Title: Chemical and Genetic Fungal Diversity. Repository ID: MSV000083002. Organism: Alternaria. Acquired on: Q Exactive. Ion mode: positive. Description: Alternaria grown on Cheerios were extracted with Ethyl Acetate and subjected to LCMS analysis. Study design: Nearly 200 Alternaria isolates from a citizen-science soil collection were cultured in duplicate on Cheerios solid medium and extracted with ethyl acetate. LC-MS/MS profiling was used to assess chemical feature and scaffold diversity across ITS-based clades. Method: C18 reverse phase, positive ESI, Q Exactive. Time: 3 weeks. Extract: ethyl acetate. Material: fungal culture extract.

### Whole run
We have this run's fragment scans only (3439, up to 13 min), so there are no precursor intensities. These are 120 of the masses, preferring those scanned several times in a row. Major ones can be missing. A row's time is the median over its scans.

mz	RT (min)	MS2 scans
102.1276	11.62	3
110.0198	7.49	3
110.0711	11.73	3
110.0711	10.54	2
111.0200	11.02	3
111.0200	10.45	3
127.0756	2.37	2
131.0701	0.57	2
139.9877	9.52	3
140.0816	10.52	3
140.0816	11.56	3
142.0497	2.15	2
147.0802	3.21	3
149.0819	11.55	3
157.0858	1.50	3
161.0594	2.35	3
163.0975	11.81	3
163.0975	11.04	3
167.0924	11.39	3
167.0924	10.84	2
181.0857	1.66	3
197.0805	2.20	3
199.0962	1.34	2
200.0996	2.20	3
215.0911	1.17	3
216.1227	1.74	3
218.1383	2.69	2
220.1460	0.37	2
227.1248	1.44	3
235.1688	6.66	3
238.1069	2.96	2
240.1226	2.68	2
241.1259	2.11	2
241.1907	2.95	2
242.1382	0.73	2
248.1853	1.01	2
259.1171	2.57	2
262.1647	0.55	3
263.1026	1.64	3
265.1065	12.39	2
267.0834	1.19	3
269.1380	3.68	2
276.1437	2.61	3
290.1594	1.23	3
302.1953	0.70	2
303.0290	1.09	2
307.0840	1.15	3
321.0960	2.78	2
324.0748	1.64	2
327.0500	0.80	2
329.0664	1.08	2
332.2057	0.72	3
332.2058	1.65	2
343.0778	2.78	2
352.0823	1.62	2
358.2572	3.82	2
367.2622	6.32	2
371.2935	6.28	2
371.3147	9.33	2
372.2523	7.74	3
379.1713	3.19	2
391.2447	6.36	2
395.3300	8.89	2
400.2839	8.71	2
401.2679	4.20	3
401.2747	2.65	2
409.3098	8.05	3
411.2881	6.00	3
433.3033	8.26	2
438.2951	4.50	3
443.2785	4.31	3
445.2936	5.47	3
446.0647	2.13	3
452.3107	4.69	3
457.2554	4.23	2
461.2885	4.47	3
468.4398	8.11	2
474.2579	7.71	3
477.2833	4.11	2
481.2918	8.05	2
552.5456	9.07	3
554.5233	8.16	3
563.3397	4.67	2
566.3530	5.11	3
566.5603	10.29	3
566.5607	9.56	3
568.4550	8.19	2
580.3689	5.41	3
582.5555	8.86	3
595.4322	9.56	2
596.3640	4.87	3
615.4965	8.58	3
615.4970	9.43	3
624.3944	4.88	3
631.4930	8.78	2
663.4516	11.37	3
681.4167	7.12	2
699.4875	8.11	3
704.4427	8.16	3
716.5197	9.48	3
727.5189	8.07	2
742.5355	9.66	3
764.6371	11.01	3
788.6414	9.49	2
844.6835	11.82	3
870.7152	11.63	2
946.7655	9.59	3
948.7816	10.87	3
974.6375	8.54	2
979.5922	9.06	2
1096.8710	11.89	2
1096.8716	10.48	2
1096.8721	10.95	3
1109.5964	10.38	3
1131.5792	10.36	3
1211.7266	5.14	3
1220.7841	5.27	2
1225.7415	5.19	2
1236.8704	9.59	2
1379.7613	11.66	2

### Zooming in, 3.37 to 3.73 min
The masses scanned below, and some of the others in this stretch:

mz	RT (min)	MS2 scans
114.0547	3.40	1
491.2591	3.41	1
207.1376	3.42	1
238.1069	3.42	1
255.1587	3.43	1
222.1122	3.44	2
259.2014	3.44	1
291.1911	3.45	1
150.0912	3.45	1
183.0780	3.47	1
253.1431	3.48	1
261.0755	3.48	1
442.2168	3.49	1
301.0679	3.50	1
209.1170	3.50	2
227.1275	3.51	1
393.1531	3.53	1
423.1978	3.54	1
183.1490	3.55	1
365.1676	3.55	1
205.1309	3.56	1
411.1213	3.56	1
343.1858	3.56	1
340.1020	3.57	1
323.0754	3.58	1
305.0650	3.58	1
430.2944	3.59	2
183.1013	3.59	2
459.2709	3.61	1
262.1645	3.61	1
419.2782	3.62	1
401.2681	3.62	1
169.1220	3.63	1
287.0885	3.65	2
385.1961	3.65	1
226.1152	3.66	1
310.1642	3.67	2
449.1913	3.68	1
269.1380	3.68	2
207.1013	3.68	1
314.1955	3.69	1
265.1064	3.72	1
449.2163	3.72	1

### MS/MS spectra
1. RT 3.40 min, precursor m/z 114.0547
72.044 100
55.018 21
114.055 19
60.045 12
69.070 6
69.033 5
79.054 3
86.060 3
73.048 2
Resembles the [M+H]+ spectrum of 5,6-Dihydrouracil (O=C1CCNC(=O)N1, m/z 115.0502); the precursor differs by +CH -N. Likely C5H7NO2, observed as [M+H]+. Treat the relationship as a lead only.
Annotated peaks: 55.018 C3H3O+; 60.045 C2H6NO+; 69.033 C4H5O+; 72.044 C3H6NO+; 86.060 C4H8NO+; 114.055 C5H8NO2+ (precursor)

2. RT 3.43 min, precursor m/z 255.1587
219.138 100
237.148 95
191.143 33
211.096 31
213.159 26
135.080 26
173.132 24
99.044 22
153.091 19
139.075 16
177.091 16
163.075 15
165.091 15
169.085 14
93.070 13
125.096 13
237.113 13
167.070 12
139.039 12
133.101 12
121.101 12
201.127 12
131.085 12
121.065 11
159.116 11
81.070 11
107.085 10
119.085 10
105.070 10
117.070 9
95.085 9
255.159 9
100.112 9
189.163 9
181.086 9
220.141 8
Composition C14H23O4+; not identified further.
Annotated peaks: 81.070 C6H9+; 93.070 C7H9+; 95.085 C7H11+; 99.044 C5H7O2+; 105.070 C8H9+; 107.085 C8H11+; 117.070 C9H9+; 119.085 C9H11+; 121.065 C8H9O+; 121.101 C9H13+; 125.096 C8H13O+; 131.085 C10H11+; 133.101 C10H13+; 135.080 C9H11O+; 139.039 C7H7O3+; 139.075 C8H11O2+; 153.091 C9H13O2+; 159.116 C12H15+; 165.091 C10H13O2+; 167.070 C9H11O3+; 169.085 C9H13O3+; 173.132 C13H17+; 177.091 C11H13O2+; 181.086 C10H13O3+; 191.143 C13H19O+; 201.127 C14H17O+; 211.096 C11H15O4+; 219.138 C14H19O2+; 237.148 C14H21O3+; 255.159 C14H23O4+ (precursor)

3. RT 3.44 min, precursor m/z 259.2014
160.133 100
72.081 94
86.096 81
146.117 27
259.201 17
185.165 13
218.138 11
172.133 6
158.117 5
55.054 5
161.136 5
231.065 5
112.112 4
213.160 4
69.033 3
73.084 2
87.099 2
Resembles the [M+H]+ spectrum of H-Leu-Ile-OH (CCC(C)C(NC(=O)C(N)CC(C)C)C(=O)O, m/z 245.1860); the precursor differs by +CH2. Formula C13H26N2O3, [M+H]+. The scaffold is a hypothesis.
Annotated peaks: 55.054 C4H7+; 72.081 C4H10N+; 86.096 C5H12N+; 146.117 C7H16NO2+; 160.133 C8H18NO2+; 185.165 C10H21N2O+; 259.201 C13H27N2O3+ (precursor)

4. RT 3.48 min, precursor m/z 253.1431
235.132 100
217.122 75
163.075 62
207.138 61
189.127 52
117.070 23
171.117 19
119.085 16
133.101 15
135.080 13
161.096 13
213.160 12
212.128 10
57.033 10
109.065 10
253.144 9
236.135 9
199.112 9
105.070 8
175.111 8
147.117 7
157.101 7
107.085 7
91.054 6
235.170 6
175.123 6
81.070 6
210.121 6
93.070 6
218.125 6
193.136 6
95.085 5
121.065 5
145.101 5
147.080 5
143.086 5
Likely formula C14H20O4 ([M+H]+, ion C14H21O4+).
Annotated peaks: 57.033 C3H5O+; 81.070 C6H9+; 91.054 C7H7+; 93.070 C7H9+; 95.085 C7H11+; 105.070 C8H9+; 107.085 C8H11+; 109.065 C7H9O+; 117.070 C9H9+; 119.085 C9H11+; 121.065 C8H9O+; 133.101 C10H13+; 135.080 C9H11O+; 143.086 C11H11+; 145.101 C11H13+; 147.080 C10H11O+; 147.117 C11H15+; 157.101 C12H13+; 161.096 C11H13O+; 163.075 C10H11O2+; 171.117 C13H15+; 175.111 C12H15O+; 189.127 C13H17O+; 199.112 C14H15O+; 207.138 C13H19O2+; 217.122 C14H17O2+; 235.132 C14H19O3+; 253.144 C14H21O4+ (precursor)

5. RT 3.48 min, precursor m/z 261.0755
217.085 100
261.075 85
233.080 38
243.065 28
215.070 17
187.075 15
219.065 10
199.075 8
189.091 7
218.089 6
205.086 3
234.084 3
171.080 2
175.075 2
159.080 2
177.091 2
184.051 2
Composition C14H13O5+; not identified further.
Annotated peaks: 187.075 C12H11O2+; 189.091 C12H13O2+; 199.075 C13H11O2+; 215.070 C13H11O3+; 217.085 C13H13O3+; 219.065 C12H11O4+; 233.080 C13H13O4+; 243.065 C14H11O4+; 261.075 C14H13O5+ (precursor)

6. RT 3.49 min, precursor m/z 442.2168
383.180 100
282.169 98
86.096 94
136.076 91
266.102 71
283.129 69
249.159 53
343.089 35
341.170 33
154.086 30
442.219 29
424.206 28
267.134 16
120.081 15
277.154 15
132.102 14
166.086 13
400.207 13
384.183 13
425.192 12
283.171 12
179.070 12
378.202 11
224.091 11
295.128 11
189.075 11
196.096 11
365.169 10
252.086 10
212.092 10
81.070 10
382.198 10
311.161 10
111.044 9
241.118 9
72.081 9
Likely formula C20H31N3O8 ([M+H]+, ion C20H32N3O8+).
Annotated peaks: 72.081 C4H10N+; 81.070 C6H9+; 86.096 C5H12N+; 111.044 C6H7O2+; 120.081 C8H10N+; 132.102 C6H14NO2+; 136.076 C8H10NO+; 154.086 C8H12NO2+; 166.086 C9H12NO2+; 179.070 C10H11O3+; 189.075 C8H13O5+; 196.096 C10H14NO3+; 212.092 C10H14NO4+; 224.091 C11H14NO4+; 241.118 C11H17N2O4+; 249.159 C14H21N2O2+; 252.086 C12H14NO5+; 266.102 C13H16NO5+; 267.134 C13H19N2O4+; 277.154 C15H21N2O3+; 282.169 C15H24NO4+; 283.129 C13H19N2O5+; 295.128 C14H19N2O5+; 341.170 C16H25N2O6+; 365.169 C18H25N2O6+; 378.202 C19H28N3O5+; 383.180 C18H27N2O7+; 400.207 C18H30N3O7+; 424.206 C20H30N3O7+; 425.192 C20H29N2O8+; 442.219 C20H32N3O8+ (precursor)

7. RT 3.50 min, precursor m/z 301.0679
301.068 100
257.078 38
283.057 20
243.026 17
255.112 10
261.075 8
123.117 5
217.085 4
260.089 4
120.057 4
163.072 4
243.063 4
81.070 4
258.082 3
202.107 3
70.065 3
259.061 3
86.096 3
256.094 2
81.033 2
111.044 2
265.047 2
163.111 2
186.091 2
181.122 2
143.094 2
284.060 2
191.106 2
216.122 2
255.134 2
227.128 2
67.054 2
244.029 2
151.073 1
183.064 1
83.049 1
Likely formula C14H14O6 ([M+Na]+, ion C14H14NaO6+).
Annotated peaks: 67.054 C5H7+; 81.033 C5H5O+; 81.070 C6H9+; 111.044 C6H7O2+; 120.057 C8H8O+•; 217.085 C13H13O3+; 243.026 C11H8NaO5+; 243.063 C12H12NaO4+; 257.078 C13H14NaO4+; 259.061 C14H11O5+; 261.075 C14H13O5+; 283.057 C14H12NaO5+; 301.068 C14H14NaO6+ (precursor)

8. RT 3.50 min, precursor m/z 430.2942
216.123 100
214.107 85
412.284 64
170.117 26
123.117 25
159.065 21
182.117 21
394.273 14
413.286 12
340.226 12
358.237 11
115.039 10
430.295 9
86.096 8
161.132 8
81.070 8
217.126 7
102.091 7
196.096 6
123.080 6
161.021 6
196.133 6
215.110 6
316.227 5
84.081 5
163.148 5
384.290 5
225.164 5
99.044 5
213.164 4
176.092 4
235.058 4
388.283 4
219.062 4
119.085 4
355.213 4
Composition C26H40NO4+; not identified further.
Annotated peaks: 81.070 C6H9+; 84.081 C5H10N+; 86.096 C5H12N+; 99.044 C5H7O2+; 102.091 C5H12NO+; 115.039 C5H7O3+; 123.080 C8H11O+; 123.117 C9H15+; 159.065 C7H11O4+; 161.132 C12H17+; 163.148 C12H19+; 170.117 C9H16NO2+; 176.092 C7H14NO4+; 182.117 C10H16NO2+; 196.096 C10H14NO3+; 196.133 C11H18NO2+; 213.164 C16H21+; 214.107 C10H16NO4+; 216.123 C10H18NO4+; 225.164 C17H21+; 316.227 C20H30NO2+; 340.226 C22H30NO2+; 358.237 C22H32NO3+; 384.290 C25H38NO2+; 394.273 C26H36NO2+; 412.284 C26H38NO3+; 430.295 C26H40NO4+ (precursor)

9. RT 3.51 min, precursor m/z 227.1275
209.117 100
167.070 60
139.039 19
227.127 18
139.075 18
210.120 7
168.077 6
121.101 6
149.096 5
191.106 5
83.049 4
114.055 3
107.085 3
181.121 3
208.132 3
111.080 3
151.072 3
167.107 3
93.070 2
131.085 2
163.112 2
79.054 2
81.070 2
Likely formula C12H18O4 ([M+H]+, ion C12H19O4+). Class: Pyrans.
Possible structures for C12H18O4 [M+H]+ (probability): 31% Scopupyrone, COc1cc(C(C)CC(C)O)oc(=O)c1C; 69% not listed
Annotated peaks: 121.101 C9H13+; 139.039 C7H7O3+; 139.075 C8H11O2+; 149.096 C10H13O+; 167.070 C9H11O3+; 191.106 C12H15O2+; 209.117 C12H17O3+; 227.127 C12H19O4+ (precursor)

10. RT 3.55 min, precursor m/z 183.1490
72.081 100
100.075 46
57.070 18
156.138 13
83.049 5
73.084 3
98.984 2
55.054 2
Composition C10H19N2O+; not identified further.
Annotated peaks: 57.070 C4H9+; 72.081 C4H10N+; 83.049 C5H7O+; 100.075 C5H10NO+; 156.138 C9H18NO+

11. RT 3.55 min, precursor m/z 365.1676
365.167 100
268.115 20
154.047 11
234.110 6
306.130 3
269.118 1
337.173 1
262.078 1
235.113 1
Likely formula C16H26N2O6 ([M+Na]+, ion C16H26N2NaO6+). Class: Carboxylic acids and derivatives.
Annotated peaks: 154.047 C5H9NNaO3+; 234.110 C11H17NNaO3+; 268.115 C11H19NNaO5+; 306.130 C14H21NNaO5+; 337.173 C15H26N2NaO5+; 365.167 C16H26N2NaO6+ (precursor)

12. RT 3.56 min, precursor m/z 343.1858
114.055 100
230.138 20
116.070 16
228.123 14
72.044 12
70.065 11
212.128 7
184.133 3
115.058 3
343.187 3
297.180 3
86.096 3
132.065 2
Comes out with scan 11, and together they fit one molecule, C16H26N2O6, as [M+Na]+ there and [M+H]+ here. The ion is then C16H27N2O6+.
Annotated peaks: 70.065 C4H8N+; 72.044 C3H6NO+; 114.055 C5H8NO2+; 116.070 C5H10NO2+; 212.128 C11H18NO3+; 228.123 C11H18NO4+; 230.138 C11H20NO4+; 343.187 C16H27N2O6+ (precursor)

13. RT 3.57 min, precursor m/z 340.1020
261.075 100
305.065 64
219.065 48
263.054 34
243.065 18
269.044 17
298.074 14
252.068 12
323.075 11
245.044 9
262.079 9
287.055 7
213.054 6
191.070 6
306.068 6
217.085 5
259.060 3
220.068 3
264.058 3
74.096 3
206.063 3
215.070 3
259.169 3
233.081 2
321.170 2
Composition C15H18NO8+; not identified further.
Annotated peaks: 191.070 C11H11O3+; 213.054 C13H9O3+; 217.085 C13H13O3+; 219.065 C12H11O4+; 243.065 C14H11O4+; 245.044 C13H9O5+; 261.075 C14H13O5+; 263.054 C13H11O6+; 269.044 C15H9O5+; 287.055 C15H11O6+; 305.065 C15H13O7+; 323.075 C15H15O8+

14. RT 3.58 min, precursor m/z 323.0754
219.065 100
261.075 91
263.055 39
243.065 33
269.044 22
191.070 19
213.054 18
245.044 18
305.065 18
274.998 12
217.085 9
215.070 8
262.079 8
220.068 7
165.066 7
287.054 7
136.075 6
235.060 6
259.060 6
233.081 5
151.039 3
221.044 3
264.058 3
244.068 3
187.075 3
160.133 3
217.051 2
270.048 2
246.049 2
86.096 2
Likely formula C15H14O8 ([M+H]+, ion C15H15O8+).
Possible structures for C15H14O8 [M+H]+ (probability): 32% COc1cc(O)c(C(=O)O)c(C2=CC(=O)OC2(C)CC(=O)O)c1; 8% COc1cc(O)c2c(c1)C1(CC(=O)O)OC(=O)CC1(C)OC2=O; 6% COc1cc(O)c2c(c1)C(=CC(=O)O)C(C)(CC(=O)O)OC2=O; 54% not listed
Annotated peaks: 191.070 C11H11O3+; 213.054 C13H9O3+; 215.070 C13H11O3+; 217.085 C13H13O3+; 219.065 C12H11O4+; 233.081 C13H13O4+; 235.060 C12H11O5+; 243.065 C14H11O4+; 245.044 C13H9O5+; 259.060 C14H11O5+; 261.075 C14H13O5+; 263.055 C13H11O6+; 269.044 C15H9O5+; 287.054 C15H11O6+; 305.065 C15H13O7+

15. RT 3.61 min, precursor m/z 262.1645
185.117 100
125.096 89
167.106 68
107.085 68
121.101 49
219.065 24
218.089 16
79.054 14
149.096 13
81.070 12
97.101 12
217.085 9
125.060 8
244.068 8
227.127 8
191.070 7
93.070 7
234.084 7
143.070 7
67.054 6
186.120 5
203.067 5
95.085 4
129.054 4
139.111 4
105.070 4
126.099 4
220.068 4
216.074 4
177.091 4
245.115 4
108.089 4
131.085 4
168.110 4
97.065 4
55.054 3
Likely formula C12H20O5 ([M+NH4]+, ion C12H24NO5+).
Annotated peaks: 67.054 C5H7+; 79.054 C6H7+; 81.070 C6H9+; 93.070 C7H9+; 95.085 C7H11+; 97.101 C7H13+; 105.070 C8H9+; 107.085 C8H11+; 121.101 C9H13+; 125.060 C7H9O2+; 125.096 C8H13O+; 129.054 C6H9O3+; 139.111 C9H15O+; 143.070 C7H11O3+; 149.096 C10H13O+; 167.106 C10H15O2+; 185.117 C10H17O3+; 227.127 C12H19O4+

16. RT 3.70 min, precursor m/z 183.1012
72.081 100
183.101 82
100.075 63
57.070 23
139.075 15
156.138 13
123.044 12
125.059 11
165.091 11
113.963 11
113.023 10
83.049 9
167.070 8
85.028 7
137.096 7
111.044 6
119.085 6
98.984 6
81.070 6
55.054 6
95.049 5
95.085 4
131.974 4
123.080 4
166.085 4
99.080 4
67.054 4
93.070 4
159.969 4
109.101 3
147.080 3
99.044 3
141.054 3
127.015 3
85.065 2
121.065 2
Composition C10H15O3+; not identified further. Much of the strong signal is not assigned to this ion.

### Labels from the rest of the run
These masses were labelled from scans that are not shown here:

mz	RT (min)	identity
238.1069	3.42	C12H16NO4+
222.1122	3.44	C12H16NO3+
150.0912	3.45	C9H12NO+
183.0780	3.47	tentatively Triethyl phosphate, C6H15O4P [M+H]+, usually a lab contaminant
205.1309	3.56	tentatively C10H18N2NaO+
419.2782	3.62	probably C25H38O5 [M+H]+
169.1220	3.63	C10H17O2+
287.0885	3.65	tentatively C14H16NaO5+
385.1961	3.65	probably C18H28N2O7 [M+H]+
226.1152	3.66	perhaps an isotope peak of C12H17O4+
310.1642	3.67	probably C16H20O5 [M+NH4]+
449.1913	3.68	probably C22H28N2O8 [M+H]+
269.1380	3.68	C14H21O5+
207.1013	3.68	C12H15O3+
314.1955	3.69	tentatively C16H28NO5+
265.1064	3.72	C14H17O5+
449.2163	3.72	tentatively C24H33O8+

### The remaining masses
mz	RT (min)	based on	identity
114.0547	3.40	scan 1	probably C5H7NO2 [M+H]+
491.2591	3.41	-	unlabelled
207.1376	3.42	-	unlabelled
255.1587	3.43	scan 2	C14H23O4+
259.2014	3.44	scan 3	probably C13H26N2O3 [M+H]+
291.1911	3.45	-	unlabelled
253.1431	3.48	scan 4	probably C14H20O4 [M+H]+
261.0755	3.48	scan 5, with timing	probably [M+H-H2O]+ of the molecule that gives 301.0679 (C14H14O6)
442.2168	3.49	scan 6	probably C20H31N3O8 [M+H]+
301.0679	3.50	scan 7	probably C14H14O6 [M+Na]+
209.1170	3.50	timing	probably [M+H-H2O]+ of the molecule that gives 227.1275 (C12H18O4)
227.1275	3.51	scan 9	probably C12H18O4 [M+H]+
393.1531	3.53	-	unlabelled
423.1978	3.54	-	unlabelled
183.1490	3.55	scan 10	C10H19N2O+
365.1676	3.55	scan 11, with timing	probably [M+Na]+ of the molecule that gives 343.1858 (C16H26N2O6)
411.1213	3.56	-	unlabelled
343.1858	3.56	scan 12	probably C16H26N2O6 [M+H]+
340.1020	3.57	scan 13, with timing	probably [M+NH4]+ of the molecule that gives 323.0754 (C15H14O8)
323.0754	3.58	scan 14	probably C15H14O8 [M+H]+
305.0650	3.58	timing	probably [M+H-H2O]+ of the molecule that gives 323.0754 (C15H14O8)
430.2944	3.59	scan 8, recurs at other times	C26H40NO4+ (perhaps background, or a peak's tail)
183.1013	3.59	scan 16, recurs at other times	probably C10H15O3+ (the spectrum may be mixed) (perhaps background, or a peak's tail)
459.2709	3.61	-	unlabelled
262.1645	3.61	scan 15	probably C12H20O5 [M+NH4]+
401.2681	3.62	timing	probably [M+H-H2O]+ of the molecule that gives 419.2782 (C25H38O5)

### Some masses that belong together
- At 3.50 min, 2 masses probably come from one molecule, C14H14O6: 301.0679 [M+Na]+ and 261.0755 [M+H-H2O]+.
- At 3.51 min, 2 masses probably come from one molecule, C12H18O4: 227.1275 [M+H]+ and 209.1170 [M+H-H2O]+.
- At 3.56 min, 2 masses probably come from one molecule, C16H26N2O6: 343.1858 [M+H]+ and 365.1676 [M+Na]+.
- At 3.58 min, 3 masses probably come from one molecule, C15H14O8: 323.0754 [M+H]+, 340.1020 [M+NH4]+ and 305.0650 [M+H-H2O]+.
- At 3.62 min, 2 masses probably come from one molecule, C25H38O5: 419.2782 [M+H]+ and 401.2681 [M+H-H2O]+.